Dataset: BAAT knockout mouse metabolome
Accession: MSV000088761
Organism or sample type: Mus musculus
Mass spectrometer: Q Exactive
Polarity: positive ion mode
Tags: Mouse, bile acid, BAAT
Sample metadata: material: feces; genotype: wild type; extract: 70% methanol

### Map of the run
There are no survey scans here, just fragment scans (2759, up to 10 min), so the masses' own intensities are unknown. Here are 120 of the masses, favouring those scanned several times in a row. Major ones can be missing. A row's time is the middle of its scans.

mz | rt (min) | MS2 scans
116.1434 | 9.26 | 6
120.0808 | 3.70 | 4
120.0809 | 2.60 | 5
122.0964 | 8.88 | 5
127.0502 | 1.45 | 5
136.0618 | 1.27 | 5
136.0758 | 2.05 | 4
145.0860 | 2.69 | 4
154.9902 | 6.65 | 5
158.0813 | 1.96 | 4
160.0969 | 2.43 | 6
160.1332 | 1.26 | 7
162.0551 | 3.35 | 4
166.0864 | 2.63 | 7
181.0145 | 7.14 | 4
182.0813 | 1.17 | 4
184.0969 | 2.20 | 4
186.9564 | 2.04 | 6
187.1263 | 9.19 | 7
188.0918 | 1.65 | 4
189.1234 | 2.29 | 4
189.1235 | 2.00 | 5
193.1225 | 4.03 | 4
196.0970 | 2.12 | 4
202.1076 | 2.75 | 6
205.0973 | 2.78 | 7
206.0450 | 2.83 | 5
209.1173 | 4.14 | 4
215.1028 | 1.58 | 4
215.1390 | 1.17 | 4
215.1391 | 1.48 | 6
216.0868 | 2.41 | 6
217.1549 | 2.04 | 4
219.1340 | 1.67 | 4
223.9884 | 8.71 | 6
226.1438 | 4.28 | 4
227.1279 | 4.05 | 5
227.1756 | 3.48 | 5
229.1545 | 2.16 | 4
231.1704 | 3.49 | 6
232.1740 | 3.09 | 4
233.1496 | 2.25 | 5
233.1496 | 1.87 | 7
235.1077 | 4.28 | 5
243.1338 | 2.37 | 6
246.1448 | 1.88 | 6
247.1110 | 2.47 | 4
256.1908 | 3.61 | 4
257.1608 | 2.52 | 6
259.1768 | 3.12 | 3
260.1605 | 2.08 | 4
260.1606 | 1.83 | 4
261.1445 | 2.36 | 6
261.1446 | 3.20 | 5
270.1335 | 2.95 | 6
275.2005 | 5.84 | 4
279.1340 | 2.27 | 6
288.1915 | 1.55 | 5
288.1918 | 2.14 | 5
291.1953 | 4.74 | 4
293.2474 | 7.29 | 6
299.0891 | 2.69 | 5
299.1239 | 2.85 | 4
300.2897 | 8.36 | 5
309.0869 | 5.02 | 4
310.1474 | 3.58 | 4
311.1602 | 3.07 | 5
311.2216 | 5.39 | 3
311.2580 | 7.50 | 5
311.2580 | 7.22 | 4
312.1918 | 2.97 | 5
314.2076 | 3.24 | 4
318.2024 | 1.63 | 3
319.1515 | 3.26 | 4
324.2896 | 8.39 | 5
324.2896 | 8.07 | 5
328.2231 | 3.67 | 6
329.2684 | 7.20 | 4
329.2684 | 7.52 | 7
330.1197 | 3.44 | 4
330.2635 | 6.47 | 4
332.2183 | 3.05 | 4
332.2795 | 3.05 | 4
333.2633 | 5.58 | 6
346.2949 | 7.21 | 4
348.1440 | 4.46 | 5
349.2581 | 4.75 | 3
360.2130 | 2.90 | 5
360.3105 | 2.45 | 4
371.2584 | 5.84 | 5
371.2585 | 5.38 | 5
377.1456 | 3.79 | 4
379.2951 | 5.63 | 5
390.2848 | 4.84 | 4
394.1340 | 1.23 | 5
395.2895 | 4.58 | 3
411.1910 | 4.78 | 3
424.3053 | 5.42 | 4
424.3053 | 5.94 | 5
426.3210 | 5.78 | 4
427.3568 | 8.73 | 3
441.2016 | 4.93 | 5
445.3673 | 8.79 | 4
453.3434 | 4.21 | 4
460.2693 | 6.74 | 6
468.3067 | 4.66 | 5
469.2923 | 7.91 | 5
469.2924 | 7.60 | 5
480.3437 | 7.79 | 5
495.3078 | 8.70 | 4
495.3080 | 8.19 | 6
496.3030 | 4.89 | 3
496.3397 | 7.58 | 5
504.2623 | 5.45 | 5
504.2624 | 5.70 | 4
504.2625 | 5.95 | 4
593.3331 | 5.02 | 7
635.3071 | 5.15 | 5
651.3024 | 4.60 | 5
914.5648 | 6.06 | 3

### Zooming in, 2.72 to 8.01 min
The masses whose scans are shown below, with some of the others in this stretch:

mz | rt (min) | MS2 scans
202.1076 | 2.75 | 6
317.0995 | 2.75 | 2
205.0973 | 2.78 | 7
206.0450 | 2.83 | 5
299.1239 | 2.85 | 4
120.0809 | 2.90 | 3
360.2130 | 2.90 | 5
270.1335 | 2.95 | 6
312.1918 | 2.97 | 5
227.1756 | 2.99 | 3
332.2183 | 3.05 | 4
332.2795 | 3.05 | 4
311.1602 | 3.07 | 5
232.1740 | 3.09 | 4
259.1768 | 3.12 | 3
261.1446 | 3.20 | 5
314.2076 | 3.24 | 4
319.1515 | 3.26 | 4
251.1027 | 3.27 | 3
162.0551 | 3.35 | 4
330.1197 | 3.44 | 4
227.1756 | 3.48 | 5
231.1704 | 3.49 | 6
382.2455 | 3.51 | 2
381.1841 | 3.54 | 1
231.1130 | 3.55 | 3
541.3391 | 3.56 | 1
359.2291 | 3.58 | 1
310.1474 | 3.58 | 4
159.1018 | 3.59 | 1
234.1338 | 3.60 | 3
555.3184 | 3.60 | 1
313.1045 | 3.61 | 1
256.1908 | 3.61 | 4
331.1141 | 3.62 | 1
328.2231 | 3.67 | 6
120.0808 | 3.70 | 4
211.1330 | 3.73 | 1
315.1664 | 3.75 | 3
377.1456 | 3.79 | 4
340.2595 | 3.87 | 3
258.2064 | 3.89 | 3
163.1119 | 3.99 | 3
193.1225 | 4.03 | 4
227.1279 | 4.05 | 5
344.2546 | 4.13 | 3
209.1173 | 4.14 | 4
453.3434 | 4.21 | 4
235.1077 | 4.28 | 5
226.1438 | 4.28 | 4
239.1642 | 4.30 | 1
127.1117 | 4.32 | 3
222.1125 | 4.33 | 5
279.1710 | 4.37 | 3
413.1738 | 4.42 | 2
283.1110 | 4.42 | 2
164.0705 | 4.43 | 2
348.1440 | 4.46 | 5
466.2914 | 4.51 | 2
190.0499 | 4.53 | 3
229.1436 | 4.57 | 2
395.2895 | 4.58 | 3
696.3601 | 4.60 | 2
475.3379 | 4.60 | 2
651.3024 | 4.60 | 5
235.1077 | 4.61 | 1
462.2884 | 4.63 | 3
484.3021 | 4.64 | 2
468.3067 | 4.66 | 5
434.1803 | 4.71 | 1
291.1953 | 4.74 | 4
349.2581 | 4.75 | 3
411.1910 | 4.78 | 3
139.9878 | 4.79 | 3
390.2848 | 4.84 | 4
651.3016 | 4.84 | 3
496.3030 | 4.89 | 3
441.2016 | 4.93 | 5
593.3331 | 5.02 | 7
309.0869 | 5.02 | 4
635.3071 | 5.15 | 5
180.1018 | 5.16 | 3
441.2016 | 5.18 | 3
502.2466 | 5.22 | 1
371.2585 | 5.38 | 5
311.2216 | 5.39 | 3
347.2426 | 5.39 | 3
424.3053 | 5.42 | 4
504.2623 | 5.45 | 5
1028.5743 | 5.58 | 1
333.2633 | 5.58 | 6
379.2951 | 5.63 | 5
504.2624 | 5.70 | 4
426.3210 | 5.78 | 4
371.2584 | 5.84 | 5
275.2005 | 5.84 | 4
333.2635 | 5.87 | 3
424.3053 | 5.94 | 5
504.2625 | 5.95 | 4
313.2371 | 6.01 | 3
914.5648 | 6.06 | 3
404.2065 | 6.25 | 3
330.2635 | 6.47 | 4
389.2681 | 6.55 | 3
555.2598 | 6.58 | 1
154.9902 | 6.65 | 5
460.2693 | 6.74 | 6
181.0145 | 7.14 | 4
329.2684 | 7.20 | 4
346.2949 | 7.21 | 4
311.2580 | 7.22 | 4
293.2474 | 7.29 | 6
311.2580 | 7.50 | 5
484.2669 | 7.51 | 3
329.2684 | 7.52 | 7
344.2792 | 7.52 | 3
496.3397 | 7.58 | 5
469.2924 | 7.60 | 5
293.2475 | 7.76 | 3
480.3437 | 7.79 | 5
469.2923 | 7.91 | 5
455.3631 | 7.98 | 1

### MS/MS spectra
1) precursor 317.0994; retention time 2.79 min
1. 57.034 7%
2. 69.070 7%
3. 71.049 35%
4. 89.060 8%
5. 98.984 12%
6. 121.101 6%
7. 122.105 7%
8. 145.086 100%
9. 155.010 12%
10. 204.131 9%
[M+H]+ of C10H21O9P; best candidate, uncertain: PG 4:0, CCCC(=O)OCC(O)COP(=O)(O)OCC(O)CO.
Ranked candidates for C10H21O9P [M+H]+: PG 4:0, CCCC(=O)OCC(O)COP(=O)(O)OCC(O)CO 0.70; other 0.30

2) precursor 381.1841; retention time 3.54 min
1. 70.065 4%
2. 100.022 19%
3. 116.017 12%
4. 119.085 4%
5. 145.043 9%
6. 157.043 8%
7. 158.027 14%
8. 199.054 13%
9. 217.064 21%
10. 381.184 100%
Tentative formulas, best first: C19H29N2O4S+, score 0.69. Top candidate: [M+H]+ of C19H28N2O4S. Low-mass fragments fit 119.085 C9H11+, 70.065 C4H8N+. Possible markers: 70.065 (proline immonium).

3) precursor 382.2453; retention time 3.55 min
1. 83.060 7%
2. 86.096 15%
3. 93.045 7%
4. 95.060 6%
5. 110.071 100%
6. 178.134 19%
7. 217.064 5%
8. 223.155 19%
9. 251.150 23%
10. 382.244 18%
Likely formula C18H31N5O4 ([M+H]+, ion C18H32N5O4+). Likely class: Polypeptides.
Ranked candidates for C18H31N5O4 [M+H]+: CC(C)CC(N)C(=O)NC(Cc1cnc[nH]1)C(=O)NC(CC(C)C)C(=O)O 0.15; CCC(C)C(NC(=O)C(Cc1cnc[nH]1)NC(=O)C(N)CC(C)C)C(=O)O 0.09; CCC(C)C(N)C(=O)NC(Cc1cnc[nH]1)C(=O)NC(CC(C)C)C(=O)O 0.05; CCC(C)C(N)C(=O)NC(Cc1cnc[nH]1)C(=O)NC(C(=O)O)C(C)CC 0.04; other 0.67

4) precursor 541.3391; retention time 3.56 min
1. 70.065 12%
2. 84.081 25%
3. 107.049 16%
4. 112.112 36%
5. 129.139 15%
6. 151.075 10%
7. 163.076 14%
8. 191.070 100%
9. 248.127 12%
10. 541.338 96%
Likely formula C30H44N4O5 ([M+H]+, ion C30H45N4O5+).

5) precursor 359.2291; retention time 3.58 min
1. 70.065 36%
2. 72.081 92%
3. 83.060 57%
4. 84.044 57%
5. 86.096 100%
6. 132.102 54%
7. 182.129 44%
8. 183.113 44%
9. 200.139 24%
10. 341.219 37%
[M+H]+ of C16H30N4O5; a weak lead is Gln-Val-Leu, CC(C)CC(NC(=O)C(NC(=O)C(N)CCC(N)=O)C(C)C)C(=O)O or something close to it.
Ranked candidates for C16H30N4O5 [M+H]+: Gln-Val-Leu, CC(C)CC(NC(=O)C(NC(=O)C(N)CCC(N)=O)C(C)C)C(=O)O 0.26; Gln-Val-Ile, CCC(C)C(NC(=O)C(NC(=O)C(N)CCC(N)=O)C(C)C)C(=O)O 0.07; other 0.67

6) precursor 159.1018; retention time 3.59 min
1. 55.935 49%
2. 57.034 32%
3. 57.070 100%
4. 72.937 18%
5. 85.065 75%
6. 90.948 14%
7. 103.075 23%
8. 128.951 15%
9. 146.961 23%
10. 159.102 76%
Ion formula probably C8H15O3+.
Ranked candidates for C8H16O4 [M+H-H2O]+: pentanoic acid 2,3-dihydroxy-propyl ester, CCCCC(=O)OCC(O)CO 0.15; 1,3-dihydroxypropan-2-yl 3-methylbutanoate, CC(C)CC(=O)OC(CO)CO 0.10; 3-(3-methylbutyryl)-glycerol, CC(C)CC(=O)OCC(O)CO 0.10; other 0.65

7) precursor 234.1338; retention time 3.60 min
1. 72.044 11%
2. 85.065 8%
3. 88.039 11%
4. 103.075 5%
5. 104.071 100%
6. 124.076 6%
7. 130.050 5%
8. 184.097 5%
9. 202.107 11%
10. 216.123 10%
[M+H]+ of C10H19NO5; best candidate, uncertain: Methyl pantothenate, COC(=O)CCNC(=O)C(O)C(C)(C)CO.
Ranked candidates for C10H19NO5 [M+H]+: Methyl pantothenate, COC(=O)CCNC(=O)C(O)C(C)(C)CO 0.64; other 0.36

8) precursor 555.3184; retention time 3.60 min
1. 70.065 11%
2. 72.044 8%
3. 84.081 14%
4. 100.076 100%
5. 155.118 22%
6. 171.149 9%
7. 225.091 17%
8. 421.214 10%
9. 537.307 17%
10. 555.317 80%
Tentative formulas, best first: C30H43N4O6+, score 0.20. Losses from the precursor: H2O to 537.307. Low-mass fragments fit 171.149 C9H19N2O+, 155.118 C8H15N2O+, 100.076 C5H10NO+, 84.081 C5H10N+, 70.065 C4H8N+.

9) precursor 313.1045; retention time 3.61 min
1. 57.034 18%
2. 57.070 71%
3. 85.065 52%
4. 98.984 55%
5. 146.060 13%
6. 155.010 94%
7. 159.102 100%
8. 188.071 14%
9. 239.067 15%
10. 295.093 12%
Ion formula probably C11H22O8P+.

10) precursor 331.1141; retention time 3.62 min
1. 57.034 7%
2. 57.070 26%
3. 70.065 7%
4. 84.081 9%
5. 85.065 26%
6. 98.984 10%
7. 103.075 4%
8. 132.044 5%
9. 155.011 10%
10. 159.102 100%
Low-mass fragments fit 159.102 C8H15O3+, 85.065 C5H9O+, 84.081 C5H10N+, 57.070 C4H9+, 57.034 C3H5O+.

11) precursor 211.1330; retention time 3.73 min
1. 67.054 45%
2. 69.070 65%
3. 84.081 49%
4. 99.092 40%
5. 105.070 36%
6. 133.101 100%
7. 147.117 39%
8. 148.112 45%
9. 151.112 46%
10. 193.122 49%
Losses from the precursor: H2O to 193.122, C2H4O2 to 151.112, CH2O2 + H2O to 147.117. Low-mass fragments fit 151.112 C10H15O+, 148.112 C10H14N+, 133.101 C10H13+, 69.070 C5H9+, 67.054 C5H7+.

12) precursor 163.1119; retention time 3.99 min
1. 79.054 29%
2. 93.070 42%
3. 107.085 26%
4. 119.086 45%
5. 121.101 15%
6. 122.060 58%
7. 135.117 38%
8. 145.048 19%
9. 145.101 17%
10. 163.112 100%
Ion formula C11H15O+; adduct and structure open.

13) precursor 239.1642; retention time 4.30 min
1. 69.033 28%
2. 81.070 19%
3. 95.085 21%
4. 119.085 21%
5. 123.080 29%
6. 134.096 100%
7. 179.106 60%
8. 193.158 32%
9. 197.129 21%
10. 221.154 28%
Losses from the precursor: H2O to 221.154, CH2O2 to 193.158. Low-mass fragments fit 123.080 C8H11O+, 119.085 C9H11+, 95.085 C7H11+, 81.070 C6H9+, 69.033 C4H5O+.

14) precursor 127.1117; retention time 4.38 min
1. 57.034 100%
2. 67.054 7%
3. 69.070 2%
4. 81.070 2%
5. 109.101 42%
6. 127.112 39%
Likely formula C8H14O ([M+H]+, ion C8H15O+).
Ranked candidates for C8H14O [M+H]+: octenal, CCCCCC=CC=O 0.48; oct-6-en-3-one, CC=CCCC(=O)CC 0.07; 5-methylhept-2-enal, CCC(C)CC=CC=O 0.03; other 0.42

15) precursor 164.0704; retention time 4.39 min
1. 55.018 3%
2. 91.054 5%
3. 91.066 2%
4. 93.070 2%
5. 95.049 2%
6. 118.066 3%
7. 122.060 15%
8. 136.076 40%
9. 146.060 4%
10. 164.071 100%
Ion formula C9H10NO2+; adduct and structure open.

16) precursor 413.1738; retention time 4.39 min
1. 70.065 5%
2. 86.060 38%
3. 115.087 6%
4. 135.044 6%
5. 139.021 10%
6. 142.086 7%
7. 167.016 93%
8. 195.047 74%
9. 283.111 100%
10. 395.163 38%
Likely formula C19H28N2O6S ([M+H]+, ion C19H29N2O6S+).

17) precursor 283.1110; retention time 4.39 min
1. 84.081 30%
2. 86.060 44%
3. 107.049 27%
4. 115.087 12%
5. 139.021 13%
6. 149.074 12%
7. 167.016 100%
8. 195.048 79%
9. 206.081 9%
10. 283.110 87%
Ion formula probably C13H19N2O3S+.

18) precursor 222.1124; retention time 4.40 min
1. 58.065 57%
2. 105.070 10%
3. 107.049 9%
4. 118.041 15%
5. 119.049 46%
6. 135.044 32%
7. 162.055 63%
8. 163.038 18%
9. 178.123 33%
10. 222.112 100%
Ion formula C12H16NO3+; adduct and structure open.

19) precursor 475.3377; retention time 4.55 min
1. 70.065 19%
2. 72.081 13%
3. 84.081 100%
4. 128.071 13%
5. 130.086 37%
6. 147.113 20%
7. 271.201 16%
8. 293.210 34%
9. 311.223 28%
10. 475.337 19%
Ion formula probably C24H47N2O7+.

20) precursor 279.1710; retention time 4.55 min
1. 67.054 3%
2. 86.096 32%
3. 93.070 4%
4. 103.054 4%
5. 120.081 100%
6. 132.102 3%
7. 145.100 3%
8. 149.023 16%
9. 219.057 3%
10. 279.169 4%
Likely formula C15H22N2O3 ([M+H]+, ion C15H23N2O3+).
Ranked candidates for C15H22N2O3 [M+H]+: H-Leu-Phe-OH, CC(C)CC(N)C(=O)NC(Cc1ccccc1)C(=O)O 0.12; H-Phe-Leu-OH, CC(C)CC(NC(=O)C(N)Cc1ccccc1)C(=O)O 0.06; H-Ile-Phe, CCC(C)C(N)C(=O)NC(Cc1ccccc1)C(=O)O 0.05; Phenylalanylisoleucine, CCC(C)C(NC(=O)C(N)Cc1ccccc1)C(=O)O 0.03; other 0.74

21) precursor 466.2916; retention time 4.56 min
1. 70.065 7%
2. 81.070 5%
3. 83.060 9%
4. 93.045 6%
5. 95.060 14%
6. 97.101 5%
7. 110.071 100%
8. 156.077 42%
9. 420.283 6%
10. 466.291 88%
Ion formula probably C24H40N3O6+. Likely class: Carboxylic acids and derivatives.

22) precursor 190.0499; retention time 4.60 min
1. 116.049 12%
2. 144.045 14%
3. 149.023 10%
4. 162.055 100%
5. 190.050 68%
[M+H]+ of C10H7NO3, probably Kynurenic acid, O=C(O)c1cc(=O)c2ccccc2[nH]1. Likely class: Quinolines and derivatives.
Ranked candidates for C10H7NO3 [M+H]+: Kynurenic acid, O=C(O)c1cc(=O)c2ccccc2[nH]1 0.78; 8-hydroxy-2-quinolinecarboxylic acid, O=C(O)c1ccc2cccc(O)c2n1 0.05; other 0.17

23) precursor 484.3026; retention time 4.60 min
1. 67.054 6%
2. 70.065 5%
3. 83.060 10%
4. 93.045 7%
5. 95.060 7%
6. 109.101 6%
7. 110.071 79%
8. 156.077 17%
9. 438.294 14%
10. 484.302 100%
Likely formula C24H41N3O7 ([M+H]+, ion C24H42N3O7+). Likely class: Carboxylic acids and derivatives. A better scan would help confirm this.

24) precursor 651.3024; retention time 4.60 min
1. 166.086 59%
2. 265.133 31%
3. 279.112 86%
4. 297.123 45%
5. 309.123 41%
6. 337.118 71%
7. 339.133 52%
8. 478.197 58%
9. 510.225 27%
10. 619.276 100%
Likely formula C34H42N4O9 ([M+H]+, ion C34H43N4O9+). Likely class: Tetrapyrroles and derivatives.
Ranked candidates for C34H42N4O9 [M+H]+: COC(=O)C1C(=O)c2c([nH]c(CC3NC(=O)C(C)=C3CCO)c2C)C1c1[nH]c(CC2NC(=O)C(CCO)=C2C)c(C)c1CCC(=O)O (in silico) 0.06; COC(=O)C1C(=O)c2c([nH]c(Cc3[nH]c(C=O)c(C)c3CCO)c2C)C1c1[nH]c(CC2NC(=O)C(CO)C2C)c(C)c1CCC(=O)O (in silico) 0.04; other 0.90

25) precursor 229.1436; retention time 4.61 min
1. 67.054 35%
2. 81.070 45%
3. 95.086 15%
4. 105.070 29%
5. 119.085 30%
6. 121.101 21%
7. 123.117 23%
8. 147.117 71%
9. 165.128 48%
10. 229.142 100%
Losses from the precursor: CH2O2 + H2O to 165.128. Low-mass fragments fit 165.128 C11H17O+, 123.117 C9H15+, 121.101 C9H13+, 81.070 C6H9+, 67.054 C5H7+.

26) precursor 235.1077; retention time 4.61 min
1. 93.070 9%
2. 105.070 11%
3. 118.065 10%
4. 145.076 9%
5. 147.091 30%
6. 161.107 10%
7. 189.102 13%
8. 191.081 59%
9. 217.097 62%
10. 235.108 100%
[M+H]+ of C12H14N2O3; best candidate, uncertain: 4-(2-hydroxyethyl)-6,7-dimethyl-1H-quinoxaline-2,3-dione, Cc1cc2[nH]c(=O)c(=O)n(CCO)c2cc1C.
Ranked candidates for C12H14N2O3 [M+H]+: 4-(2-hydroxyethyl)-6,7-dimethyl-1H-quinoxaline-2,3-dione, Cc1cc2[nH]c(=O)c(=O)n(CCO)c2cc1C 0.55; other 0.45

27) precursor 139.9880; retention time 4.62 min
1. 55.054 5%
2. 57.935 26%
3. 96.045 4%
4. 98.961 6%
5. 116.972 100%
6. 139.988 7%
Likely inorganic or metal-containing ion.

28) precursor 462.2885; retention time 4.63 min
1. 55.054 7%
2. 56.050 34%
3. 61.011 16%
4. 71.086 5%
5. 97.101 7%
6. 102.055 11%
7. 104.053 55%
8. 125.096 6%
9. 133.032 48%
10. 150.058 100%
Ion formula probably C23H44NO6S+.

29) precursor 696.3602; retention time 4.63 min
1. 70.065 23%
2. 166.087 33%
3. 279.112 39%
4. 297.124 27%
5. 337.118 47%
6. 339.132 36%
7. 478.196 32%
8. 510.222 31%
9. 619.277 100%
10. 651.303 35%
Losses from the precursor: C2H7N to 651.303. Low-mass fragments fit 70.065 C4H8N+. Possible markers: 70.065 (proline immonium).

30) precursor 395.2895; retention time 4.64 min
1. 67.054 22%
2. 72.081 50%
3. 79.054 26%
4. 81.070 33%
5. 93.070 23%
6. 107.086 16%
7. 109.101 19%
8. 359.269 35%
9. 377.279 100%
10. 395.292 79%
Ion formula probably C22H39N2O4+. A better scan would help confirm this.

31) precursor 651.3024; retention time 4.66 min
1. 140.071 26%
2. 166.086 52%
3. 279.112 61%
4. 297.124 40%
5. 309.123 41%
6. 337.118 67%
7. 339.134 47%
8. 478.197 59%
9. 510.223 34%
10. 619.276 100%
Likely formula C34H42N4O9 ([M+H]+, ion C34H43N4O9+). Likely class: Tetrapyrroles and derivatives.
Ranked candidates for C34H42N4O9 [M+H]+: COC(=O)C1C(=O)c2c([nH]c(CC3NC(=O)C(C)=C3CCO)c2C)C1c1[nH]c(CC2NC(=O)C(CCO)=C2C)c(C)c1CCC(=O)O (in silico) 0.06; COC(=O)C1C(=O)c2c([nH]c(Cc3[nH]c(C=O)c(C)c3CCO)c2C)C1c1[nH]c(CC2NC(=O)C(CO)C2C)c(C)c1CCC(=O)O (in silico) 0.04; other 0.90

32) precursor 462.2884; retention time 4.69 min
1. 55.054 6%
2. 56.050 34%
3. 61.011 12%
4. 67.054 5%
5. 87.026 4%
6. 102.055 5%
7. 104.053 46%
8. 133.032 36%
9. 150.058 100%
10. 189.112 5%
Ion formula probably C23H44NO6S+.

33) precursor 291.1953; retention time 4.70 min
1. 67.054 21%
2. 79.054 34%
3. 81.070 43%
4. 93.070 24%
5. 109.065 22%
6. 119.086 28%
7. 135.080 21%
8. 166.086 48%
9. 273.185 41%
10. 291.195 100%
Ion formula C18H27O3+; adduct and structure open.

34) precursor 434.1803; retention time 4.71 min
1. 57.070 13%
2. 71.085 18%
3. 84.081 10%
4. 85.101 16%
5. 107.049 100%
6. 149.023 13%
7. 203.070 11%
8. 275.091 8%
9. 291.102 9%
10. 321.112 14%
Likely formula C22H24O8 ([M+NH4]+, ion C22H28NO8+).
Ranked candidates for C22H24O8 [M+NH4]+: O=C(C=Cc1ccccc1)OCC1OC(Oc2ccccc2CO)C(O)C(O)C1O 0.15; O=C(C=Cc1ccccc1)OCc1ccccc1OC1OC(CO)C(O)C(O)C1O 0.11; other 0.74

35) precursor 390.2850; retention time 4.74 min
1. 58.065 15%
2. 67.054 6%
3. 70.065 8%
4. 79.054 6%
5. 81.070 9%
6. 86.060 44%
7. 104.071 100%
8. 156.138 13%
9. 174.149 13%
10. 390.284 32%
Ion formula probably C20H40NO6+. A better scan would help confirm this.

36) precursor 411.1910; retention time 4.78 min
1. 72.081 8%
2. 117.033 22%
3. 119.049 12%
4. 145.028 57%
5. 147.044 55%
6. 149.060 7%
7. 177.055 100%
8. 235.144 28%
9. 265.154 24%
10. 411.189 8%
[M+H]+ of C23H26N2O5, probably COc1cc(C=CC(=O)NCCCCNC(=O)C=Cc2ccc(O)cc2)ccc1O.
Ranked candidates for C23H26N2O5 [M+H]+: COc1cc(C=CC(=O)NCCCCNC(=O)C=Cc2ccc(O)cc2)ccc1O 0.73; Coumaroyl feruloylputrescine, COc1cc(C=CC(=O)N(CCCCN)C(=O)C=Cc2ccc(O)cc2)ccc1O 0.04; other 0.23

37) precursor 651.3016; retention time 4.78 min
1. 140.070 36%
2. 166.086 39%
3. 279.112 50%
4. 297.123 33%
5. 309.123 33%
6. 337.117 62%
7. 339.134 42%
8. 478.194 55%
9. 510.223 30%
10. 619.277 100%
Likely formula C34H42N4O9 ([M+H]+, ion C34H43N4O9+).
Ranked candidates for C34H42N4O9 [M+H]+: COC(=O)C1C(=O)c2c([nH]c(CC3NC(=O)C(C)=C3CCO)c2C)C1c1[nH]c(CC2NC(=O)C(CCO)=C2C)c(C)c1CCC(=O)O (in silico) 0.06; COC(=O)C1C(=O)c2c([nH]c(Cc3[nH]c(C=O)c(C)c3CCO)c2C)C1c1[nH]c(CC2NC(=O)C(CO)C2C)c(C)c1CCC(=O)O (in silico) 0.04; other 0.90

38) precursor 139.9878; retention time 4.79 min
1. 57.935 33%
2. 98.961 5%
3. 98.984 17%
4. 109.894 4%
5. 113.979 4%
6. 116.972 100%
Likely inorganic or metal-containing ion.

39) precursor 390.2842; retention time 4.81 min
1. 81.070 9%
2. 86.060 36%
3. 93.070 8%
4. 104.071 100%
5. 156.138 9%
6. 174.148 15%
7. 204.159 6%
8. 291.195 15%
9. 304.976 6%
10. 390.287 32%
Ion formula probably C20H40NO6+. A better scan would help confirm this.

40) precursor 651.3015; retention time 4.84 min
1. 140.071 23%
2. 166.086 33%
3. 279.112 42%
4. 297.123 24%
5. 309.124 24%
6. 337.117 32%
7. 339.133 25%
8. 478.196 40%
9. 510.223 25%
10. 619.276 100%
Likely formula C34H42N4O9 ([M+H]+, ion C34H43N4O9+). Likely class: Tetrapyrroles and derivatives.
Ranked candidates for C34H42N4O9 [M+H]+: COC(=O)C1C(=O)c2c([nH]c(CC3NC(=O)C(C)=C3CCO)c2C)C1c1[nH]c(CC2NC(=O)C(CCO)=C2C)c(C)c1CCC(=O)O (in silico) 0.06; COC(=O)C1C(=O)c2c([nH]c(Cc3[nH]c(C=O)c(C)c3CCO)c2C)C1c1[nH]c(CC2NC(=O)C(CO)C2C)c(C)c1CCC(=O)O (in silico) 0.04; other 0.90

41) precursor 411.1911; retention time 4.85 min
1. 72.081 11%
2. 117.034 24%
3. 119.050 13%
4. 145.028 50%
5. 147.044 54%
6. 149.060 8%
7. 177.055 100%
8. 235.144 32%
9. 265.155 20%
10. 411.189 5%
[M+H]+ of C23H26N2O5, probably COc1cc(C=CC(=O)NCCCCNC(=O)C=Cc2ccc(O)cc2)ccc1O. Likely class: Cinnamic acids and derivatives.
Ranked candidates for C23H26N2O5 [M+H]+: COc1cc(C=CC(=O)NCCCCNC(=O)C=Cc2ccc(O)cc2)ccc1O 0.73; Coumaroyl feruloylputrescine, COc1cc(C=CC(=O)N(CCCCN)C(=O)C=Cc2ccc(O)cc2)ccc1O 0.04; other 0.23

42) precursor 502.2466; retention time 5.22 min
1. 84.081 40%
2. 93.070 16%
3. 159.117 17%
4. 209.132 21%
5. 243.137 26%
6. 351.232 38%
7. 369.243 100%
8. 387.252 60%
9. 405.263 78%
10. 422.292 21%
Low-mass fragments fit 159.117 C12H15+, 93.070 C7H9+, 84.081 C5H10N+. Possible markers: 84.081 (lysine or pipecolate immonium).

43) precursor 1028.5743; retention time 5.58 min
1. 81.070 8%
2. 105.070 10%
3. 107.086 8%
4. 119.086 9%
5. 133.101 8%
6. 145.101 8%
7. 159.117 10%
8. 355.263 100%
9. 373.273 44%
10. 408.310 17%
Low-mass fragments fit 159.117 C12H15+, 133.101 C10H13+, 119.086 C9H11+, 107.086 C8H11+, 105.070 C8H9+.

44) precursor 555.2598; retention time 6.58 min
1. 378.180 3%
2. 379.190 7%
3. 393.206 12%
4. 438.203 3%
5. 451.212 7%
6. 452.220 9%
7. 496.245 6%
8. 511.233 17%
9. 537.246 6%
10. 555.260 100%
Tentative formulas, best first: C31H39O9+, score 0.84; C32H35N4O5+, score 0.16. Top candidate: [M+H]+ of C31H38O9. Losses from the precursor: C6H10O5 to 393.206.

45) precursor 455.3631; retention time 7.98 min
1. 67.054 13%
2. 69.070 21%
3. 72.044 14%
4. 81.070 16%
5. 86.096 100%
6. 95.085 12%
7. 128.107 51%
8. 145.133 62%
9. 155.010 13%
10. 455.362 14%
Likely formula C29H46N2O2 ([M+H]+, ion C29H47N2O2+).

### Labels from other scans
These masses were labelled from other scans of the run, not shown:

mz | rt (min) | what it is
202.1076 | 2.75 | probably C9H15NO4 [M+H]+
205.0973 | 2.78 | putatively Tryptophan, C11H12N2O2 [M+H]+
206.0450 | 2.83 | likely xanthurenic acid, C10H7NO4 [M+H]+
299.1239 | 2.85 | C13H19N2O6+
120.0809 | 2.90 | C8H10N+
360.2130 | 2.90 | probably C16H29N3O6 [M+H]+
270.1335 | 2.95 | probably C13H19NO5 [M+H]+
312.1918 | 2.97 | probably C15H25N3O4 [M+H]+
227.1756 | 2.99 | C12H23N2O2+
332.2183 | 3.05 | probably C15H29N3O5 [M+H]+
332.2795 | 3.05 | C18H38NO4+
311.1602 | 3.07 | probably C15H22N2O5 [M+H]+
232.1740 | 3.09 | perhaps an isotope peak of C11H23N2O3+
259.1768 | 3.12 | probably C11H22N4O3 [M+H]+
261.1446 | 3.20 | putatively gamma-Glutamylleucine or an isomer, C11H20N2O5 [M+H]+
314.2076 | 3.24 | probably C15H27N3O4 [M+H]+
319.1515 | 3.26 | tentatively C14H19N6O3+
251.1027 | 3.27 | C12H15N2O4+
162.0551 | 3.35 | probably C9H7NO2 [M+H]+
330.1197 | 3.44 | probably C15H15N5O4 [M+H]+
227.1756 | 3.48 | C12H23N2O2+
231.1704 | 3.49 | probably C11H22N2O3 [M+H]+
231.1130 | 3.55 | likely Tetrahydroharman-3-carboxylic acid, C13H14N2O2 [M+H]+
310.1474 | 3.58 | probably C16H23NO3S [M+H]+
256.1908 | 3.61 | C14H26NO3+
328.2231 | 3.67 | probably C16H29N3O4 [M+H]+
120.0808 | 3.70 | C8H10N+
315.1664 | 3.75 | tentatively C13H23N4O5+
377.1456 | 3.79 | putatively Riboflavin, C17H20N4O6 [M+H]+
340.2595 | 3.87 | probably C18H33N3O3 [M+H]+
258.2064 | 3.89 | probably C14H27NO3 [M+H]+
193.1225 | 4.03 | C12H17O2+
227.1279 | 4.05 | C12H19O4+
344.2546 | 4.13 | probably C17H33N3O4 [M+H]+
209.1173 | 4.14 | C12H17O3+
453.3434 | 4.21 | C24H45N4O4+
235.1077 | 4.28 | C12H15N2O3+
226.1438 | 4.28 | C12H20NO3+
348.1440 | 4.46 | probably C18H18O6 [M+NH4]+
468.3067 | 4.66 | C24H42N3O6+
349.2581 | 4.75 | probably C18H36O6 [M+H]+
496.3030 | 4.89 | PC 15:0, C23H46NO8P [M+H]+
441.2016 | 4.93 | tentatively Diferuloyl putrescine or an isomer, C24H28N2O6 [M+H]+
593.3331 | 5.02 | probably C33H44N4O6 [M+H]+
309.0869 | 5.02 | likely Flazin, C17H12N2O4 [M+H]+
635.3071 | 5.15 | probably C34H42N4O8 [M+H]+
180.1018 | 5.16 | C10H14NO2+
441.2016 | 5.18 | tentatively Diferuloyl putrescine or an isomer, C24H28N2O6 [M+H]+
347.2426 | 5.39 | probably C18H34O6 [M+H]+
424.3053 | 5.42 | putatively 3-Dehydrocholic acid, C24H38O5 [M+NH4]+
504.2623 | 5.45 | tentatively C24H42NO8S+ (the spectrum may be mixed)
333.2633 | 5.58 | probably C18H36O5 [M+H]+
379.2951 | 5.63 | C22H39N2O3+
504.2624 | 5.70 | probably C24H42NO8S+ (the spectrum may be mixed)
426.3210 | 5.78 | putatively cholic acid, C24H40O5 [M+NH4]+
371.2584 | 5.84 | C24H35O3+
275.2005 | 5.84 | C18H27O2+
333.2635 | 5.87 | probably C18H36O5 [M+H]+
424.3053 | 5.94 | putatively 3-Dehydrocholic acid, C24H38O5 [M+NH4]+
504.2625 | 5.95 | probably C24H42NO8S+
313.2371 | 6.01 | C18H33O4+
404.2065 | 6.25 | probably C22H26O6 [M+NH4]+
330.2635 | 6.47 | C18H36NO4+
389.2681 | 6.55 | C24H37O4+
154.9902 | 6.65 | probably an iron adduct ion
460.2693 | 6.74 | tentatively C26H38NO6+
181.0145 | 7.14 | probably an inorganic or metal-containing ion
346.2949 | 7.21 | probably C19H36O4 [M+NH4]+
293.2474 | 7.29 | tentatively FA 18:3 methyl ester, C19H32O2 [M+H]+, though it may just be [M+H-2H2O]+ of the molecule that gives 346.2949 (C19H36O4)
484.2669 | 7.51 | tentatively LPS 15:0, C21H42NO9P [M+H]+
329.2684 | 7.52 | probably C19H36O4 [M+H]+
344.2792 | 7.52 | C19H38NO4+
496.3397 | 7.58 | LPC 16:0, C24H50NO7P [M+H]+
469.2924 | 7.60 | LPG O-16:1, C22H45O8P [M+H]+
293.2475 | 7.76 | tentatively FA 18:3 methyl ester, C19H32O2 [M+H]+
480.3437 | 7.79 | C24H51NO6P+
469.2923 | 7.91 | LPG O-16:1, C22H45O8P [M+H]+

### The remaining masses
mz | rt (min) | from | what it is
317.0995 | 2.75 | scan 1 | tentatively PG 4:0 or its isomer BMP, C10H21O9P [M+H]+
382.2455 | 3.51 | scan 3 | probably C18H31N5O4 [M+H]+
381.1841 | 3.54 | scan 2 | unassigned
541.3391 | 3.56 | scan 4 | probably C30H44N4O5 [M+H]+
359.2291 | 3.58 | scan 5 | tentatively Gln-Val-Leu or an isomer, C16H30N4O5 [M+H]+
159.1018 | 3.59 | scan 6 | tentatively C8H15O3+
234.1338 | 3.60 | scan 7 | tentatively Methyl pantothenate, C10H19NO5 [M+H]+
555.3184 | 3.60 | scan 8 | unassigned
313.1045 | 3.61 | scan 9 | tentatively C11H22O8P+
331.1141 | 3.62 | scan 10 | unassigned
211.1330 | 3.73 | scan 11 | unassigned
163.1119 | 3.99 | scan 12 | C11H15O+
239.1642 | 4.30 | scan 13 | unassigned
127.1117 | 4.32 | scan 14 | probably C8H14O [M+H]+
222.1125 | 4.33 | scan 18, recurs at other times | C12H16NO3+ (perhaps background, or a peak's tail)
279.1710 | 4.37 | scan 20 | probably C15H22N2O3 [M+H]+
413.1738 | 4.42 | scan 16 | probably C19H28N2O6S [M+H]+
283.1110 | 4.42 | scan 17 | tentatively C13H19N2O3S+
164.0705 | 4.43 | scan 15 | C9H10NO2+
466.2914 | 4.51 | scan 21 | tentatively C24H40N3O6+
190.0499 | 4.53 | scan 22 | likely Kynurenic acid, C10H7NO3 [M+H]+
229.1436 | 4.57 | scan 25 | unassigned
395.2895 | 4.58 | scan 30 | tentatively C22H39N2O4+
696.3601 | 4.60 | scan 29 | unassigned
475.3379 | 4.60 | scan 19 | tentatively C24H47N2O7+
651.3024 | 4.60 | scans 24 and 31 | probably C34H42N4O9 [M+H]+
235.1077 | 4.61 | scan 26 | tentatively 4-(2-hydroxyethyl)-6,7-dimethyl-1H-quinoxaline-2,3-dione, C12H14N2O3 [M+H]+
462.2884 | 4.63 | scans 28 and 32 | tentatively C23H44NO6S+
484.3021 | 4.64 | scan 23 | probably C24H41N3O7 [M+H]+
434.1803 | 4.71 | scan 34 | probably C22H24O8 [M+NH4]+
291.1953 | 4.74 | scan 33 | C18H27O3+
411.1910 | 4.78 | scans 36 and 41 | likely COc1cc(C=CC(=O)NCCCCNC(=O)C=Cc2ccc(O)cc2)ccc1O, C23H26N2O5 [M+H]+
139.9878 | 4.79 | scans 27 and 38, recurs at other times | probably an inorganic or metal-containing ion (perhaps background, or a peak's tail)
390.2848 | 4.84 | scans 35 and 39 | tentatively C20H40NO6+
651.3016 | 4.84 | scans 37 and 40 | probably C34H42N4O9 [M+H]+
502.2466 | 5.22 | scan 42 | unassigned
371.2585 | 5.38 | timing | probably [M+H-2H2O]+ of the molecule that gives 424.3053 (putatively 3-Dehydrocholic acid)
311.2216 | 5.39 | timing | probably [M+H-2H2O]+ of the molecule that gives 347.2426 (C18H34O6)
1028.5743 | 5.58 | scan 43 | unassigned
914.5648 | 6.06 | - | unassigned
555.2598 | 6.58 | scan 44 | unassigned
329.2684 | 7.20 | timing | probably [M+H]+ of the molecule that gives 346.2949 (C19H36O4)
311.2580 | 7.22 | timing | probably [M+H-H2O]+ of the molecule that gives 346.2949 (C19H36O4)
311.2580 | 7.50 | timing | probably [M+H-H2O]+ of the molecule that gives 329.2684 (C19H36O4)
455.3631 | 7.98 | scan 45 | probably C29H46N2O2 [M+H]+

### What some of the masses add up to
- At 5.39 min, 2 masses probably come from one molecule, C18H34O6: 347.2426 [M+H]+ and 311.2216 [M+H-2H2O]+.
- At 5.42 min, 2 masses probably come from one molecule, putatively 3-Dehydrocholic acid (C24H38O5): 424.3053 [M+NH4]+ and 371.2585 [M+H-2H2O]+.
- At 7.21 min, 3 masses probably come from one molecule, C19H36O4: 346.2949 [M+NH4]+, 329.2684 [M+H]+ and 311.2580 [M+H-H2O]+.
- At 7.52 min, 2 masses probably come from one molecule, C19H36O4: 329.2684 [M+H]+ and 311.2580 [M+H-H2O]+.